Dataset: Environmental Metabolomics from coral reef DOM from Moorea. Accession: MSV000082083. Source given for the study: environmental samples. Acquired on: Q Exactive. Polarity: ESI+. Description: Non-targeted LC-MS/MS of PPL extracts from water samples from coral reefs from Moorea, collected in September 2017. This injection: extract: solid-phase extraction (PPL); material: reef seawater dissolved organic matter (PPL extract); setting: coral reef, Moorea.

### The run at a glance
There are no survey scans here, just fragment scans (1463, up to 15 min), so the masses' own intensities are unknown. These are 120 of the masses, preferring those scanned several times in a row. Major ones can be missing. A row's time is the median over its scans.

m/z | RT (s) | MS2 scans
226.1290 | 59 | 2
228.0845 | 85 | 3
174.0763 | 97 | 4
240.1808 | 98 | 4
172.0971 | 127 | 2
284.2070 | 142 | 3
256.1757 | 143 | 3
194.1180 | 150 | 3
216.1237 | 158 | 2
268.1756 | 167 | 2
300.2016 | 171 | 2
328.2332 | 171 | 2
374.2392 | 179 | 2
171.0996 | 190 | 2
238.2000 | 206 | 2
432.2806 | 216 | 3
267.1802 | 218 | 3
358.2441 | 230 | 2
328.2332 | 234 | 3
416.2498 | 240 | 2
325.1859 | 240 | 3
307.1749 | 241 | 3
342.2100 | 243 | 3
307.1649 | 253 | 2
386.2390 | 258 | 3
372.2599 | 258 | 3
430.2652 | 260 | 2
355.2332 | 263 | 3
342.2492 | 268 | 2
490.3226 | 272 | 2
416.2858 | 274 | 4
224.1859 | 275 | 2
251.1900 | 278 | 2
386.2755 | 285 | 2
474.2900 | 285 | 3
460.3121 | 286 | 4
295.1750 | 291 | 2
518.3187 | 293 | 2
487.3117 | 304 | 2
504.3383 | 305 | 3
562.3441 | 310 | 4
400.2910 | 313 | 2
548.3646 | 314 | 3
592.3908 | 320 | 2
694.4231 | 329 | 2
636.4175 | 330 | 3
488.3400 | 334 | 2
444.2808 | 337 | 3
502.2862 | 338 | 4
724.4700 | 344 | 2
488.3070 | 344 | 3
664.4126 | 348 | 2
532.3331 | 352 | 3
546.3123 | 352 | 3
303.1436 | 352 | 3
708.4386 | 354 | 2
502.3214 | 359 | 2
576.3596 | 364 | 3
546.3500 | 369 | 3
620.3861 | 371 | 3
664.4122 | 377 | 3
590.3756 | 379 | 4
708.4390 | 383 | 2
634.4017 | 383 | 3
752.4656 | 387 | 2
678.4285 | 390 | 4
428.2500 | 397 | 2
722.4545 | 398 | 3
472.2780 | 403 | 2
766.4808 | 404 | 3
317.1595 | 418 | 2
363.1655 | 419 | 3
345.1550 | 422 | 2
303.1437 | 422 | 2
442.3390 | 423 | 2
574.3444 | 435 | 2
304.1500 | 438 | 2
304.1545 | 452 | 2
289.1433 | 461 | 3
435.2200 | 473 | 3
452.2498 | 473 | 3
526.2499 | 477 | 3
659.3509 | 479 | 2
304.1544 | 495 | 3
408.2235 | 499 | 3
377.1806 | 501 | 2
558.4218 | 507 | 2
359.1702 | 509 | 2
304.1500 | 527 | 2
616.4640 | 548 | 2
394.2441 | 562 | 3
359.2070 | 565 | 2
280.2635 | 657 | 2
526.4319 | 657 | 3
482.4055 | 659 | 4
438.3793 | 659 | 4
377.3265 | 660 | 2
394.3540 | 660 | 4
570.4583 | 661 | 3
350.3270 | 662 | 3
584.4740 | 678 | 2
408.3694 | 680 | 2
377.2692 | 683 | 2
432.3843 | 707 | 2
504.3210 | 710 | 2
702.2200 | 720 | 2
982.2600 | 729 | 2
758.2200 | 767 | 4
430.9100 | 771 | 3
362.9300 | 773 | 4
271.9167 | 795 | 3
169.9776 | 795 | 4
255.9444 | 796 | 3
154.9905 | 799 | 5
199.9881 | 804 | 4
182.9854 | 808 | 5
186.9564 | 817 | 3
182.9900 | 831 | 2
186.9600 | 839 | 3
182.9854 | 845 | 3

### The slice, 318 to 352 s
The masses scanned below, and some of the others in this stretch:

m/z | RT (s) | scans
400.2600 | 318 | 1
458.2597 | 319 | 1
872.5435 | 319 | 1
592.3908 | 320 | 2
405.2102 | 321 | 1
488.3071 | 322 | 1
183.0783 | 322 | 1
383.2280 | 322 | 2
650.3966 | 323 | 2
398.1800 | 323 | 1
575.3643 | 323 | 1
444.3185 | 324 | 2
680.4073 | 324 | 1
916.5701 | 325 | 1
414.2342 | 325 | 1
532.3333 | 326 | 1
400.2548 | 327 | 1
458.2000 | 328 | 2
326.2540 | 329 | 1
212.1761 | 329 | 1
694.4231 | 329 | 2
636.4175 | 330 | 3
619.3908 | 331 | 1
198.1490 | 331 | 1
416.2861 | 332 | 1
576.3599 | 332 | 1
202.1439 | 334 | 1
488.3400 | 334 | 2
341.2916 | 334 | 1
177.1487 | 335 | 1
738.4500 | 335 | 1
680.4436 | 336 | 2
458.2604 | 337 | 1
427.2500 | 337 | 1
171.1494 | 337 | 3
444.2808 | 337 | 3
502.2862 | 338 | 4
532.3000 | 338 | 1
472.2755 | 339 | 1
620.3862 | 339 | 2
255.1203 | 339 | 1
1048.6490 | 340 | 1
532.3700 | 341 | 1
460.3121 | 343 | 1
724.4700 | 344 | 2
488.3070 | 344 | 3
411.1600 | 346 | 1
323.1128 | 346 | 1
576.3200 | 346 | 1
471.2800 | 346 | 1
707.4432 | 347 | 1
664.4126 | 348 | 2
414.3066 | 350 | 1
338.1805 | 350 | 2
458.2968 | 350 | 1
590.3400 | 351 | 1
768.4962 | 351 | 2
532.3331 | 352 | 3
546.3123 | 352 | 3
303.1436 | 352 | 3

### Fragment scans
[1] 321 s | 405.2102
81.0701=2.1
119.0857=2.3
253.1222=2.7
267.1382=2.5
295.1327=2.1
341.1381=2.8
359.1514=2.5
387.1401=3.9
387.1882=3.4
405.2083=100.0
Composition C17H34NaO9+; not identified further. This ion alone may not settle the call.

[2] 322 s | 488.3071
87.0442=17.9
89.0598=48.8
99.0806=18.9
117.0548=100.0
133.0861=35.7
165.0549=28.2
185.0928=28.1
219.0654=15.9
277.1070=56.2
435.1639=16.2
Ion C21H46NO11+, likely [M+NH4]+ of C21H42O11; structure open. (p = 0.97).
Possible structures for C21H42O11 [M+NH4]+ (probability):
- CCOC(=O)CCOCCOCCOCCOCCOCCOCCOCCOCCO: 0.10
- something else: 0.90
Peaks:
- 87.0442: C4H7O2+
- 89.0598: C4H9O2+
- 99.0806: C6H11O+
- 117.0548: C5H9O3+
- 165.0549: C9H9O3+
- 219.0654: C12H11O4+

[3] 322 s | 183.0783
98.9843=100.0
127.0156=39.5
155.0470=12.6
C6H15O4P, seen as [M+H]+; assigned to Triethyl phosphate, CCOP(=O)(OCC)OCC. (p = 0.98).
Possible structures for C6H15O4P [M+H]+ (probability):
- Triethyl phosphate, CCOP(=O)(OCC)OCC: 0.98
- something else: 0.02
Peaks:
- 98.9843: H4O4P+
- 127.0156: C2H8O4P+
- 155.0470: C4H12O4P+

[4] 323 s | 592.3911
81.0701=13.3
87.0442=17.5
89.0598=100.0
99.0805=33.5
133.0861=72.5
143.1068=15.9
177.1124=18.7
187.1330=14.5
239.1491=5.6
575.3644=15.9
Ion C26H58NO13+, likely [M+NH4]+ of C26H54O13; structure open. (p = 0.99).
Peaks:
- 81.0701: C6H9+
- 87.0442: C4H7O2+
- 89.0598: C4H9O2+
- 99.0805: C6H11O+
- 143.1068: C8H15O2+
- 177.1124: C8H17O4+
- 187.1330: C10H19O3+
- 239.1491: C10H23O6+
- 575.3644: C26H55O13+

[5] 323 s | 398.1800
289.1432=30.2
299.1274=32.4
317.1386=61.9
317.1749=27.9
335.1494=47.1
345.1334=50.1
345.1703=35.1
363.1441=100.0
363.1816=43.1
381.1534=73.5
Ion C19H28NO8+, likely [M+NH4]+ of C19H24O8; structure open. (p = 0.96).
Peaks:
- 289.1432: C17H21O4+
- 299.1274: C18H19O4+
- 317.1386: C18H21O5+
- 335.1494: C18H23O6+
- 345.1334: C19H21O6+
- 363.1441: C19H23O7+

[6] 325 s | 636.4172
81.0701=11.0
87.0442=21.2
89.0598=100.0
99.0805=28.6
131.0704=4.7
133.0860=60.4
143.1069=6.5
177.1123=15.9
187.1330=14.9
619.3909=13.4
Ion C28H62NO14+, likely [M+NH4]+ of C28H58O14; structure open. (p = 0.99).
Peaks:
- 81.0701: C6H9+
- 87.0442: C4H7O2+
- 89.0598: C4H9O2+
- 99.0805: C6H11O+
- 131.0704: C6H11O3+
- 143.1069: C8H15O2+
- 177.1123: C8H17O4+
- 187.1330: C10H19O3+
- 619.3909: C28H59O14+

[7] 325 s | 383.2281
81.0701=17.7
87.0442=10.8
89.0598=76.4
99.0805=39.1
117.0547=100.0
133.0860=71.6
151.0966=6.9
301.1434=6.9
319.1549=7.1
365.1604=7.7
Ion C17H35O9+, likely [M+H]+ of C17H34O9; structure open. (p = 0.95).
Peaks:
- 81.0701: C6H9+
- 87.0442: C4H7O2+
- 89.0598: C4H9O2+
- 99.0805: C6H11O+
- 117.0547: C5H9O3+
- 151.0966: C6H15O4+

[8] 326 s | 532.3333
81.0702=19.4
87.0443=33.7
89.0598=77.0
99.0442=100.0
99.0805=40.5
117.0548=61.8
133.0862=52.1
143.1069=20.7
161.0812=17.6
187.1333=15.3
Ion C23H50NO12+, likely [M+NH4]+ of C23H46O12; structure open. (p = 0.97).
Peaks:
- 81.0702: C6H9+
- 87.0443: C4H7O2+
- 89.0598: C4H9O2+
- 99.0442: C5H7O2+
- 99.0805: C6H11O+
- 117.0548: C5H9O3+
- 143.1069: C8H15O2+
- 161.0812: C7H13O4+
- 187.1333: C10H19O3+

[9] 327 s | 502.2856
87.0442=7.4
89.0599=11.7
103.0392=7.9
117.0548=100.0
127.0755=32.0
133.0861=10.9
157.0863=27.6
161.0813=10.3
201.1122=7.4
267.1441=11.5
Ion C21H44NO12+, likely [M+NH4]+ of C21H40O12; structure open. (p = 0.97).
Peaks:
- 87.0442: C4H7O2+
- 89.0599: C4H9O2+
- 103.0392: C4H7O3+
- 117.0548: C5H9O3+
- 127.0755: C7H11O2+
- 157.0863: C8H13O3+
- 161.0813: C7H13O4+
- 201.1122: C10H17O4+
- 267.1441: C11H23O7+

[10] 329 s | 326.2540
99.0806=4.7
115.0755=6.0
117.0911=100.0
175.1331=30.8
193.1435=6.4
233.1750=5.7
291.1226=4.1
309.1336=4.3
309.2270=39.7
Ion C15H36NO6+, likely [M+NH4]+ of C15H32O6; structure open. (p = 0.99). Class: Organooxygen compounds.
Peaks:
- 99.0806: C6H11O+
- 115.0755: C6H11O2+
- 117.0911: C6H13O2+
- 175.1331: C9H19O3+
- 193.1435: C9H21O4+
- 233.1750: C12H25O4+
- 309.2270: C15H33O6+

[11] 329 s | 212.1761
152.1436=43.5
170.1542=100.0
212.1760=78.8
Ion C11H22N3O+, likely [M+H]+ of C11H21N3O; structure open. (p = 0.82).
Peaks:
- 152.1436: C10H18N+
- 170.1542: C10H20NO+
- 212.1760: C11H22N3O+ precursor

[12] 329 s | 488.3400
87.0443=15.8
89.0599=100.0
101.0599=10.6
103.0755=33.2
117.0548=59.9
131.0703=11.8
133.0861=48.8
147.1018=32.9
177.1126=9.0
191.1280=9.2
Small ions: 147.1018 C7H15O3+, 131.0703 C6H11O3+, 117.0548 C5H9O3+, 103.0755 C5H11O2+, 101.0599 C5H9O2+, 89.0599 C4H9O2+, 87.0443 C4H7O2+. Commonly read as 89.0599 (polyethylene glycol unit), though other structures fit. No formula scored well. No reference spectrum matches.

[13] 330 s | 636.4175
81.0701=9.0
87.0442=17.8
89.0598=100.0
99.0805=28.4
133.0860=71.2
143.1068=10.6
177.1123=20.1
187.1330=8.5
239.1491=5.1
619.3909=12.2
Ion C28H62NO14+, likely [M+NH4]+ of C28H58O14; structure open. (p = 0.99).
Peaks:
- 81.0701: C6H9+
- 87.0442: C4H7O2+
- 89.0598: C4H9O2+
- 99.0805: C6H11O+
- 143.1068: C8H15O2+
- 177.1123: C8H17O4+
- 187.1330: C10H19O3+
- 239.1491: C10H23O6+
- 619.3909: C28H59O14+

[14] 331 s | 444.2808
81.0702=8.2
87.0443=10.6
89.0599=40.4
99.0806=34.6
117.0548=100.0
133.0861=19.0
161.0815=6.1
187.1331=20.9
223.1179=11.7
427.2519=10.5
Ion C19H42NO10+, likely [M+NH4]+ of C19H38O10; structure open. (p = 0.99).
Peaks:
- 81.0702: C6H9+
- 87.0443: C4H7O2+
- 89.0599: C4H9O2+
- 99.0806: C6H11O+
- 117.0548: C5H9O3+
- 161.0815: C7H13O4+
- 187.1331: C10H19O3+
- 223.1179: C9H19O6+

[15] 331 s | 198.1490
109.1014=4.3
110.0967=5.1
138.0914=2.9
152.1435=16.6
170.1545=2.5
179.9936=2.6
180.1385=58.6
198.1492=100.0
Composition C11H20NO2+; not identified further. (p = 1.00).
Peaks:
- 109.1014: C8H13+
- 110.0967: C7H12N+
- 138.0914: C8H12NO+
- 152.1435: C10H18N+
- 170.1545: C10H20NO+
- 180.1385: C11H18NO+
- 198.1492: C11H20NO2+ precursor

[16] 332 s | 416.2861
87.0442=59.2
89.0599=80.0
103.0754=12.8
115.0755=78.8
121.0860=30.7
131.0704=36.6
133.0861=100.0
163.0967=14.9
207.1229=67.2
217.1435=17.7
Ion C18H42NO9+, likely [M+NH4]+ of C18H38O9; structure open. (p = 0.95).
Peaks:
- 87.0442: C4H7O2+
- 89.0599: C4H9O2+
- 103.0754: C5H11O2+
- 115.0755: C6H11O2+
- 121.0860: C5H13O3+
- 131.0704: C6H11O3+
- 163.0967: C7H15O4+
- 207.1229: C9H19O5+
- 217.1435: C11H21O4+

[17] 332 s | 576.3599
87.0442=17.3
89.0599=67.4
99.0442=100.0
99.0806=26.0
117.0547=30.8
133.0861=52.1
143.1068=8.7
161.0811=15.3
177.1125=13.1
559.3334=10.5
Ion C25H54NO13+, likely [M+NH4]+ of C25H50O13; structure open. (p = 0.99).
Peaks:
- 87.0442: C4H7O2+
- 89.0599: C4H9O2+
- 99.0442: C5H7O2+
- 99.0806: C6H11O+
- 117.0547: C5H9O3+
- 143.1068: C8H15O2+
- 161.0811: C7H13O4+
- 177.1125: C8H17O4+
- 559.3334: C25H51O13+

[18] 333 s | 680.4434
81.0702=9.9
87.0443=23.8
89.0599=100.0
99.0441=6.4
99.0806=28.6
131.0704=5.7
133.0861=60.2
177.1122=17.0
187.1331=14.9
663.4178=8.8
Tentatively OCCOCCOCCOCCOCCOCCOCCCCOCCOCCOCCOCCOCCOCCOCCO or a related isomer (C30H62O15, [M+NH4]+). (p = 0.51). Class: Organooxygen compounds.
Peaks:
- 81.0702: C6H9+
- 87.0443: C4H7O2+
- 89.0599: C4H9O2+
- 99.0441: C5H7O2+
- 99.0806: C6H11O+
- 131.0704: C6H11O3+
- 177.1122: C8H17O4+
- 187.1331: C10H19O3+
- 663.4178: C30H63O15+

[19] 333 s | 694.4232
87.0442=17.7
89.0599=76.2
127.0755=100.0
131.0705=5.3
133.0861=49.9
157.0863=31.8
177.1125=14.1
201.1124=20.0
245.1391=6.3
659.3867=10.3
Best ion formula, uncertain: C30H64NO16+. (p = 0.75).
Peaks:
- 87.0442: C4H7O2+
- 89.0599: C4H9O2+
- 127.0755: C7H11O2+
- 131.0705: C6H11O3+
- 157.0863: C8H13O3+
- 177.1125: C8H17O4+
- 201.1124: C10H17O4+
- 245.1391: C12H21O5+
- 659.3867: C30H59O15+

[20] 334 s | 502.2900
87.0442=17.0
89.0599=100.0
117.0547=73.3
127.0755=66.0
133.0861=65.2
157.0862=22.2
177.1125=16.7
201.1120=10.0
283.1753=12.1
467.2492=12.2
Small ions: 157.0862 C8H13O3+, 127.0755 C7H11O2+, 117.0547 C5H9O3+, 89.0599 C4H9O2+, 87.0442 C4H7O2+. Commonly read as 89.0599 (polyethylene glycol unit), though other structures fit. No formula scored well. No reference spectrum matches.

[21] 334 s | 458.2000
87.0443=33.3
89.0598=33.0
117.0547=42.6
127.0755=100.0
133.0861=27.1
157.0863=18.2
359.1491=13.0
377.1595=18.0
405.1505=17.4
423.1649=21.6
Small ions: 157.0863 C8H13O3+, 127.0755 C7H11O2+, 117.0547 C5H9O3+, 89.0598 C4H9O2+, 87.0443 C4H7O2+. Commonly read as 89.0598 (polyethylene glycol unit), though other structures fit. No formula scored well. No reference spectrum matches.

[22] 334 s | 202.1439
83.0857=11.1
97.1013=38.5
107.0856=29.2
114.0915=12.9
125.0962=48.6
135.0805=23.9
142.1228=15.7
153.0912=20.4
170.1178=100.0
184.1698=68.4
Ion C10H20NO3+, likely [M+H]+ of C10H19NO3; structure open. (p = 0.97). Class: Fatty Acyls.
Possible structures for C10H19NO3 [M+H]+ (probability):
- methyl 9-amino-9-oxononanoate, COC(=O)CCCCCCCC(N)=O: 0.42
- 10-amino-10-oxodecanoic acid, NC(=O)CCCCCCCCC(=O)O: 0.03
- 8-amino-3,6-dimethyl-8-oxooctanoic acid, CC(CCC(C)CC(=O)O)CC(N)=O: 0.03
- something else: 0.52
Peaks:
- 83.0857: C6H11+
- 97.1013: C7H13+
- 107.0856: C8H11+
- 114.0915: C6H12NO+
- 125.0962: C8H13O+
- 135.0805: C9H11O+
- 142.1228: C8H16NO+
- 153.0912: C9H13O2+
- 170.1178: C9H16NO2+

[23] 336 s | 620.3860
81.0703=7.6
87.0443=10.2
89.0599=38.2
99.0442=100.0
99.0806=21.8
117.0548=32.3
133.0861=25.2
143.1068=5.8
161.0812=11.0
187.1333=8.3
Ion C27H58NO14+, likely [M+NH4]+ of C27H54O14; structure open. (p = 0.99).
Peaks:
- 81.0703: C6H9+
- 87.0443: C4H7O2+
- 89.0599: C4H9O2+
- 99.0442: C5H7O2+
- 99.0806: C6H11O+
- 117.0548: C5H9O3+
- 143.1068: C8H15O2+
- 161.0812: C7H13O4+
- 187.1333: C10H19O3+

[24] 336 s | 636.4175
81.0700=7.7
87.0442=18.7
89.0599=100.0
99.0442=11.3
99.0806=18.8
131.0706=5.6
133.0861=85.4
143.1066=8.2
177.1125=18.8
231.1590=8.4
Ion C28H62NO14+, likely [M+NH4]+ of C28H58O14; structure open. (p = 0.98).
Peaks:
- 81.0700: C6H9+
- 87.0442: C4H7O2+
- 89.0599: C4H9O2+
- 99.0442: C5H7O2+
- 99.0806: C6H11O+
- 131.0706: C6H11O3+
- 143.1066: C8H15O2+
- 177.1125: C8H17O4+
- 231.1590: C12H23O4+

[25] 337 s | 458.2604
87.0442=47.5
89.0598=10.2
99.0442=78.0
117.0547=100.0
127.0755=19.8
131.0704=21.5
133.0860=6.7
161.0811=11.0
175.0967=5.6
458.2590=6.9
Ion C19H40NO11+, likely [M+NH4]+ of C19H36O11; structure open. (p = 0.95).
Possible structures for C19H36O11 [M+NH4]+ (probability):
- COC(=O)CCOCCOCCOCCOCCOCCOCCOCCC(=O)O: 0.22
- COC(=O)CCOCCOCCOCCOCCOCCOCCOCC(=O)OC: 0.14
- something else: 0.64
Peaks:
- 87.0442: C4H7O2+
- 89.0598: C4H9O2+
- 99.0442: C5H7O2+
- 117.0547: C5H9O3+
- 127.0755: C7H11O2+
- 131.0704: C6H11O3+
- 161.0811: C7H13O4+
- 175.0967: C8H15O4+
- 458.2590: C19H40NO11+ precursor

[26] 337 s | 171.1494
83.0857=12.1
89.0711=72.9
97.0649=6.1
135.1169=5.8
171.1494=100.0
Ion C9H19N2O+, likely [M+H]+ of C9H18N2O; structure open. (p = 0.88).
Possible structures for C9H18N2O [M+H]+ (probability):
- 3-Cyclohexyl-1,1-dimethylurea, CN(C)C(=O)NC1CCCCC1: 0.14
- 1-Cyclohexyl-3-ethylurea, CCNC(=O)NC1CCCCC1: 0.05
- something else: 0.81
Peaks:
- 83.0857: C6H11+
- 89.0711: C3H9N2O+
- 97.0649: C6H9O+
- 171.1494: C9H19N2O+ precursor

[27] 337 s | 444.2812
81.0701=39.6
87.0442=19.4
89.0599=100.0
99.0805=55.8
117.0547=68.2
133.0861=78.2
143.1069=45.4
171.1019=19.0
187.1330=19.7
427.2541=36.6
Ion C19H42NO10+, likely [M+NH4]+ of C19H38O10; structure open. (p = 0.96).
Peaks:
- 81.0701: C6H9+
- 87.0442: C4H7O2+
- 89.0599: C4H9O2+
- 99.0805: C6H11O+
- 117.0547: C5H9O3+
- 143.1069: C8H15O2+
- 171.1019: C9H15O3+
- 187.1330: C10H19O3+
- 427.2541: C19H39O10+

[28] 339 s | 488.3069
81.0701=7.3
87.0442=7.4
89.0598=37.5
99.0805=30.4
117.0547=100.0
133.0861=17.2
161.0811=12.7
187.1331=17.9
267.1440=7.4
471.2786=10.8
Ion C21H46NO11+, likely [M+NH4]+ of C21H42O11; structure open. (p = 0.97).
Peaks:
- 81.0701: C6H9+
- 87.0442: C4H7O2+
- 89.0598: C4H9O2+
- 99.0805: C6H11O+
- 117.0547: C5H9O3+
- 161.0811: C7H13O4+
- 187.1331: C10H19O3+
- 267.1440: C11H23O7+

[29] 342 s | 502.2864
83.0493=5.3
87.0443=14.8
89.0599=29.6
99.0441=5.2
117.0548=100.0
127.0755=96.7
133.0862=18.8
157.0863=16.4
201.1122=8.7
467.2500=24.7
Ion C21H44NO12+, likely [M+NH4]+ of C21H40O12; structure open. (p = 0.98).
Peaks:
- 83.0493: C5H7O+
- 87.0443: C4H7O2+
- 89.0599: C4H9O2+
- 99.0441: C5H7O2+
- 117.0548: C5H9O3+
- 127.0755: C7H11O2+
- 157.0863: C8H13O3+
- 201.1122: C10H17O4+
- 467.2500: C21H39O11+

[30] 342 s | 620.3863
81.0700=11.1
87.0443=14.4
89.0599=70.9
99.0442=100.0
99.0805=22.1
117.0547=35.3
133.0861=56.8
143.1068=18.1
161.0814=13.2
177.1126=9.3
Ion C27H58NO14+, likely [M+NH4]+ of C27H54O14; structure open. (p = 0.99).
Peaks:
- 81.0700: C6H9+
- 87.0443: C4H7O2+
- 89.0599: C4H9O2+
- 99.0442: C5H7O2+
- 99.0805: C6H11O+
- 117.0547: C5H9O3+
- 143.1068: C8H15O2+
- 161.0814: C7H13O4+
- 177.1126: C8H17O4+

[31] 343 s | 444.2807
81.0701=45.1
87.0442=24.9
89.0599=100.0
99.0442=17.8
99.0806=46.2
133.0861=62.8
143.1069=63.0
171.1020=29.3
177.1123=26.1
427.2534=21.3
Ion C19H42NO10+, likely [M+NH4]+ of C19H38O10; structure open. (p = 0.96).
Peaks:
- 81.0701: C6H9+
- 87.0442: C4H7O2+
- 89.0599: C4H9O2+
- 99.0442: C5H7O2+
- 99.0806: C6H11O+
- 143.1069: C8H15O2+
- 171.1020: C9H15O3+
- 177.1123: C8H17O4+
- 427.2534: C19H39O10+

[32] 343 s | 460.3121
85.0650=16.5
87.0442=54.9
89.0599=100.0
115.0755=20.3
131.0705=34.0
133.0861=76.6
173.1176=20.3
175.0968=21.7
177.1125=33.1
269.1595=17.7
Ion C20H46NO10+, likely [M+NH4]+ of C20H42O10; structure open. (p = 0.97). Class: Organooxygen compounds.
Peaks:
- 85.0650: C5H9O+
- 87.0442: C4H7O2+
- 89.0599: C4H9O2+
- 115.0755: C6H11O2+
- 131.0705: C6H11O3+
- 173.1176: C9H17O3+
- 175.0968: C8H15O4+
- 177.1125: C8H17O4+
- 269.1595: C11H25O7+

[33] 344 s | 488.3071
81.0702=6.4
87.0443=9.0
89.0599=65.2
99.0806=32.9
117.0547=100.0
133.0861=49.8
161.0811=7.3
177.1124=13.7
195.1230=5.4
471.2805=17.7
Ion C21H46NO11+, likely [M+NH4]+ of C21H42O11; structure open. (p = 0.99).
Peaks:
- 81.0702: C6H9+
- 87.0443: C4H7O2+
- 89.0599: C4H9O2+
- 99.0806: C6H11O+
- 117.0547: C5H9O3+
- 161.0811: C7H13O4+
- 177.1124: C8H17O4+
- 195.1230: C8H19O5+
- 471.2805: C21H43O11+

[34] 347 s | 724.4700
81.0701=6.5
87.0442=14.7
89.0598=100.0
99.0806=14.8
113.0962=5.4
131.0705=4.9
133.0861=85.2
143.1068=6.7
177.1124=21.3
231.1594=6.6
Best ion formula, uncertain: C32H70NO16+. (p = 0.59).
Possible structures for C32H66O16 [M+NH4]+ (probability):
- OCCOCCOCCOCCOCCOCCOCCOCCCCOCCOCCOCCOCCOCCOCCOCCO (in silico): 0.11
- CCOCCOCCOCCOCCOCCOCCOCCOCCOCCOCCOCCOCCOCCOCCOCCO: 0.04
- something else: 0.85
Peaks:
- 81.0701: C6H9+
- 87.0442: C4H7O2+
- 89.0598: C4H9O2+
- 99.0806: C6H11O+
- 113.0962: C7H13O+
- 131.0705: C6H11O3+
- 143.1068: C8H15O2+
- 177.1124: C8H17O4+
- 231.1594: C12H23O4+

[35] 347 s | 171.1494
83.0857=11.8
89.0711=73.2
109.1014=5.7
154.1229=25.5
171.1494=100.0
Ion C9H19N2O+, likely [M+H]+ of C9H18N2O; structure open. (p = 0.98).
Possible structures for C9H18N2O [M+H]+ (probability):
- 2-amino-N-cyclohexylpropanamide, CC(N)C(=O)NC1CCCCC1: 0.07
- 3-amino-N-cyclohexylpropanamide, NCCC(=O)NC1CCCCC1: 0.05
- 3-(cyclohexylamino)propanamide, NC(=O)CCNC1CCCCC1: 0.04
- something else: 0.84
Peaks:
- 83.0857: C6H11+
- 89.0711: C3H9N2O+
- 109.1014: C8H13+
- 154.1229: C9H16NO+
- 171.1494: C9H19N2O+ precursor

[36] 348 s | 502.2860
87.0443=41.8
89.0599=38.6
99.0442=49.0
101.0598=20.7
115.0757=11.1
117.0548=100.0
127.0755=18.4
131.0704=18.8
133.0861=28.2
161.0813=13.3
Ion C21H44NO12+, likely [M+NH4]+ of C21H40O12; structure open. (p = 0.91).
Possible structures for C21H40O12 [M+NH4]+ (probability):
- COC(=O)CCOCCOCCOCCOCCOCCOCCOCCOCCC(=O)O: 0.27
- COC(=O)CCOCCOCCOCCOCCOCCOCCOCCOCC(=O)OC: 0.14
- CC(=O)OCCOCCOCCOCCOCCOCCOCCOCCOCCC(=O)O: 0.06
- something else: 0.53
Peaks:
- 87.0443: C4H7O2+
- 89.0599: C4H9O2+
- 99.0442: C5H7O2+
- 101.0598: C5H9O2+
- 115.0757: C6H11O2+
- 117.0548: C5H9O3+
- 127.0755: C7H11O2+
- 131.0704: C6H11O3+
- 161.0813: C7H13O4+

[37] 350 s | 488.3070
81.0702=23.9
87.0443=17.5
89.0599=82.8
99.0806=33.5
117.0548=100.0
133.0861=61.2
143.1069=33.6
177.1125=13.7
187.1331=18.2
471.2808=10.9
Ion C21H46NO11+, likely [M+NH4]+ of C21H42O11; structure open. (p = 0.98).
Peaks:
- 81.0702: C6H9+
- 87.0443: C4H7O2+
- 89.0599: C4H9O2+
- 99.0806: C6H11O+
- 117.0548: C5H9O3+
- 143.1069: C8H15O2+
- 177.1125: C8H17O4+
- 187.1331: C10H19O3+
- 471.2808: C21H43O11+

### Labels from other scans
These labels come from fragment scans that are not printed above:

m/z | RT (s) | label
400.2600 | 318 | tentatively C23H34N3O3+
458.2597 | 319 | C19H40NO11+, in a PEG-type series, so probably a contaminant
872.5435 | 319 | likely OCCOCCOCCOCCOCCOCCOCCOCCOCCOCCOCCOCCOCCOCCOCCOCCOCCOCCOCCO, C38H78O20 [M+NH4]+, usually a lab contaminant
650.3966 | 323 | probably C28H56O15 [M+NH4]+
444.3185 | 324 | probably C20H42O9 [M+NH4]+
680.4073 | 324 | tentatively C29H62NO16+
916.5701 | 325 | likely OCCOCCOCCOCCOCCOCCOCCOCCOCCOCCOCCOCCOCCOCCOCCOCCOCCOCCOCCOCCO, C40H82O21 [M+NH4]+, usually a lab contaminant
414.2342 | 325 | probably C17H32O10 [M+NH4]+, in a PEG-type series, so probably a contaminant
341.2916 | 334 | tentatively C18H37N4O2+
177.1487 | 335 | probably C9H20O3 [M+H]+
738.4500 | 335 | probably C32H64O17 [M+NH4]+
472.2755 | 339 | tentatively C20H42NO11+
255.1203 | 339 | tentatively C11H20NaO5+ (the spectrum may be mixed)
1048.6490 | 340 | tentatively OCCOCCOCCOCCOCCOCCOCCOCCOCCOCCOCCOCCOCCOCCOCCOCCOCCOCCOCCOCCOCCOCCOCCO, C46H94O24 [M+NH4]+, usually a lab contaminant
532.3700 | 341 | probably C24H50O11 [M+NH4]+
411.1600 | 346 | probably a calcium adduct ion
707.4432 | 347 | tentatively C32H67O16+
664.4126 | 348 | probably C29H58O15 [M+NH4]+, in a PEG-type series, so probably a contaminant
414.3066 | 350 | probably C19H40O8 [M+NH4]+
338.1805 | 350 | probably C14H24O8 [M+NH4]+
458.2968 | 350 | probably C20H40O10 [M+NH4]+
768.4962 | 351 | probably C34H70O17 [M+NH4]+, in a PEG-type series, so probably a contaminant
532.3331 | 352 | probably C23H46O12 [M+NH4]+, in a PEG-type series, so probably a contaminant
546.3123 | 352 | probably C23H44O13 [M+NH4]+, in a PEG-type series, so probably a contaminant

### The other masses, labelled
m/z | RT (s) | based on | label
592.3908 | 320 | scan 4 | probably C26H54O13 [M+NH4]+, in a PEG-type series, so probably a contaminant
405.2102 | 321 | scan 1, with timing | probably [M+Na]+ of the molecule that gives 383.2280 (C17H34O9)
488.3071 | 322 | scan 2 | probably C21H42O11 [M+NH4]+, in a PEG-type series, so probably a contaminant
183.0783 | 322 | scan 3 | Triethyl phosphate, C6H15O4P [M+H]+, usually a lab contaminant
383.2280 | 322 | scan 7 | probably C17H34O9 [M+H]+
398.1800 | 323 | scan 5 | probably C19H24O8 [M+NH4]+
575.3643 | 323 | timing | probably [M+H]+ of the molecule that gives 592.3908 (C26H54O13), in a PEG-type series, so probably a contaminant
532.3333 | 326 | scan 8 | probably C23H46O12 [M+NH4]+, in a PEG-type series, so probably a contaminant
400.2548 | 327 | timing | probably [M+NH4]+ of the molecule that gives 383.2280 (C17H34O9)
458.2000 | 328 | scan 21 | unassigned
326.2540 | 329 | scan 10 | probably C15H32O6 [M+NH4]+
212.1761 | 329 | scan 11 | probably C11H21N3O [M+H]+
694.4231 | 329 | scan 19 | tentatively C30H64NO16+
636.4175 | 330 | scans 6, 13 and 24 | probably C28H58O14 [M+NH4]+, in a PEG-type series, so probably a contaminant
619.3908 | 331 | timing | probably [M+H]+ of the molecule that gives 636.4175 (C28H58O14), in a PEG-type series, so probably a contaminant
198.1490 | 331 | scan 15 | C11H20NO2+
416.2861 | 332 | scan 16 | probably C18H38O9 [M+NH4]+, in a PEG-type series, so probably a contaminant
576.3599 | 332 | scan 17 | probably C25H50O13 [M+NH4]+, in a PEG-type series, so probably a contaminant
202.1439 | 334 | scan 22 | probably C10H19NO3 [M+H]+
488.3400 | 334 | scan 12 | unassigned
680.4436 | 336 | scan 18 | tentatively OCCOCCOCCOCCOCCOCCOCCCCOCCOCCOCCOCCOCCOCCOCCO or an isomer, C30H62O15 [M+NH4]+, usually a lab contaminant
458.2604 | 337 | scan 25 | probably C19H36O11 [M+NH4]+, in a PEG-type series, so probably a contaminant
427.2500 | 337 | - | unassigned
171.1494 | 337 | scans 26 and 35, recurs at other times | probably C9H18N2O [M+H]+ (perhaps background, or a peak's tail)
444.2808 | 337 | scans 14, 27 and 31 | probably C19H38O10 [M+NH4]+, in a PEG-type series, so probably a contaminant
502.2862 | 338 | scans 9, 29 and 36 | probably C21H40O12 [M+NH4]+, in a PEG-type series, so probably a contaminant
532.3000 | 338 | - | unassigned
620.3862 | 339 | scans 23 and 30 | probably C27H54O14 [M+NH4]+, in a PEG-type series, so probably a contaminant
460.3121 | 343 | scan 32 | probably C20H42O10 [M+NH4]+, in a PEG-type series, so probably a contaminant
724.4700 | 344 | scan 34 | tentatively C32H70NO16+, in a PEG-type series, so probably a contaminant
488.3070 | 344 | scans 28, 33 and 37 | probably C21H42O11 [M+NH4]+, in a PEG-type series, so probably a contaminant
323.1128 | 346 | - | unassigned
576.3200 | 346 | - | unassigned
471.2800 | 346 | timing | probably [M+H]+ of the molecule that gives 488.3070 (C21H42O11), in a PEG-type series, so probably a contaminant
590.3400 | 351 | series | probably an ethoxylated polymer, in a series with steps of C2H4O
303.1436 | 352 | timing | probably [M+H-H2O]+ of the molecule that gives 338.1805 (C14H24O8)

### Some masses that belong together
- At 320 s, 2 masses probably come from one molecule, C26H54O13, in a PEG-type series, so probably a contaminant: 592.3908 [M+NH4]+ and 575.3643 [M+H]+.
- At 322 s, 3 masses probably come from one molecule, C17H34O9: 383.2280 [M+H]+, 405.2102 [M+Na]+ and 400.2548 [M+NH4]+.
- At 330 s, 2 masses probably come from one molecule, C28H58O14, in a PEG-type series, so probably a contaminant: 636.4175 [M+NH4]+ and 619.3908 [M+H]+.
- At 344 s, 2 masses probably come from one molecule, C21H42O11, in a PEG-type series, so probably a contaminant: 488.3070 [M+NH4]+ and 471.2800 [M+H]+.
- At 350 s, 2 masses probably come from one molecule, C14H24O8: 338.1805 [M+NH4]+ and 303.1436 [M+H-H2O]+.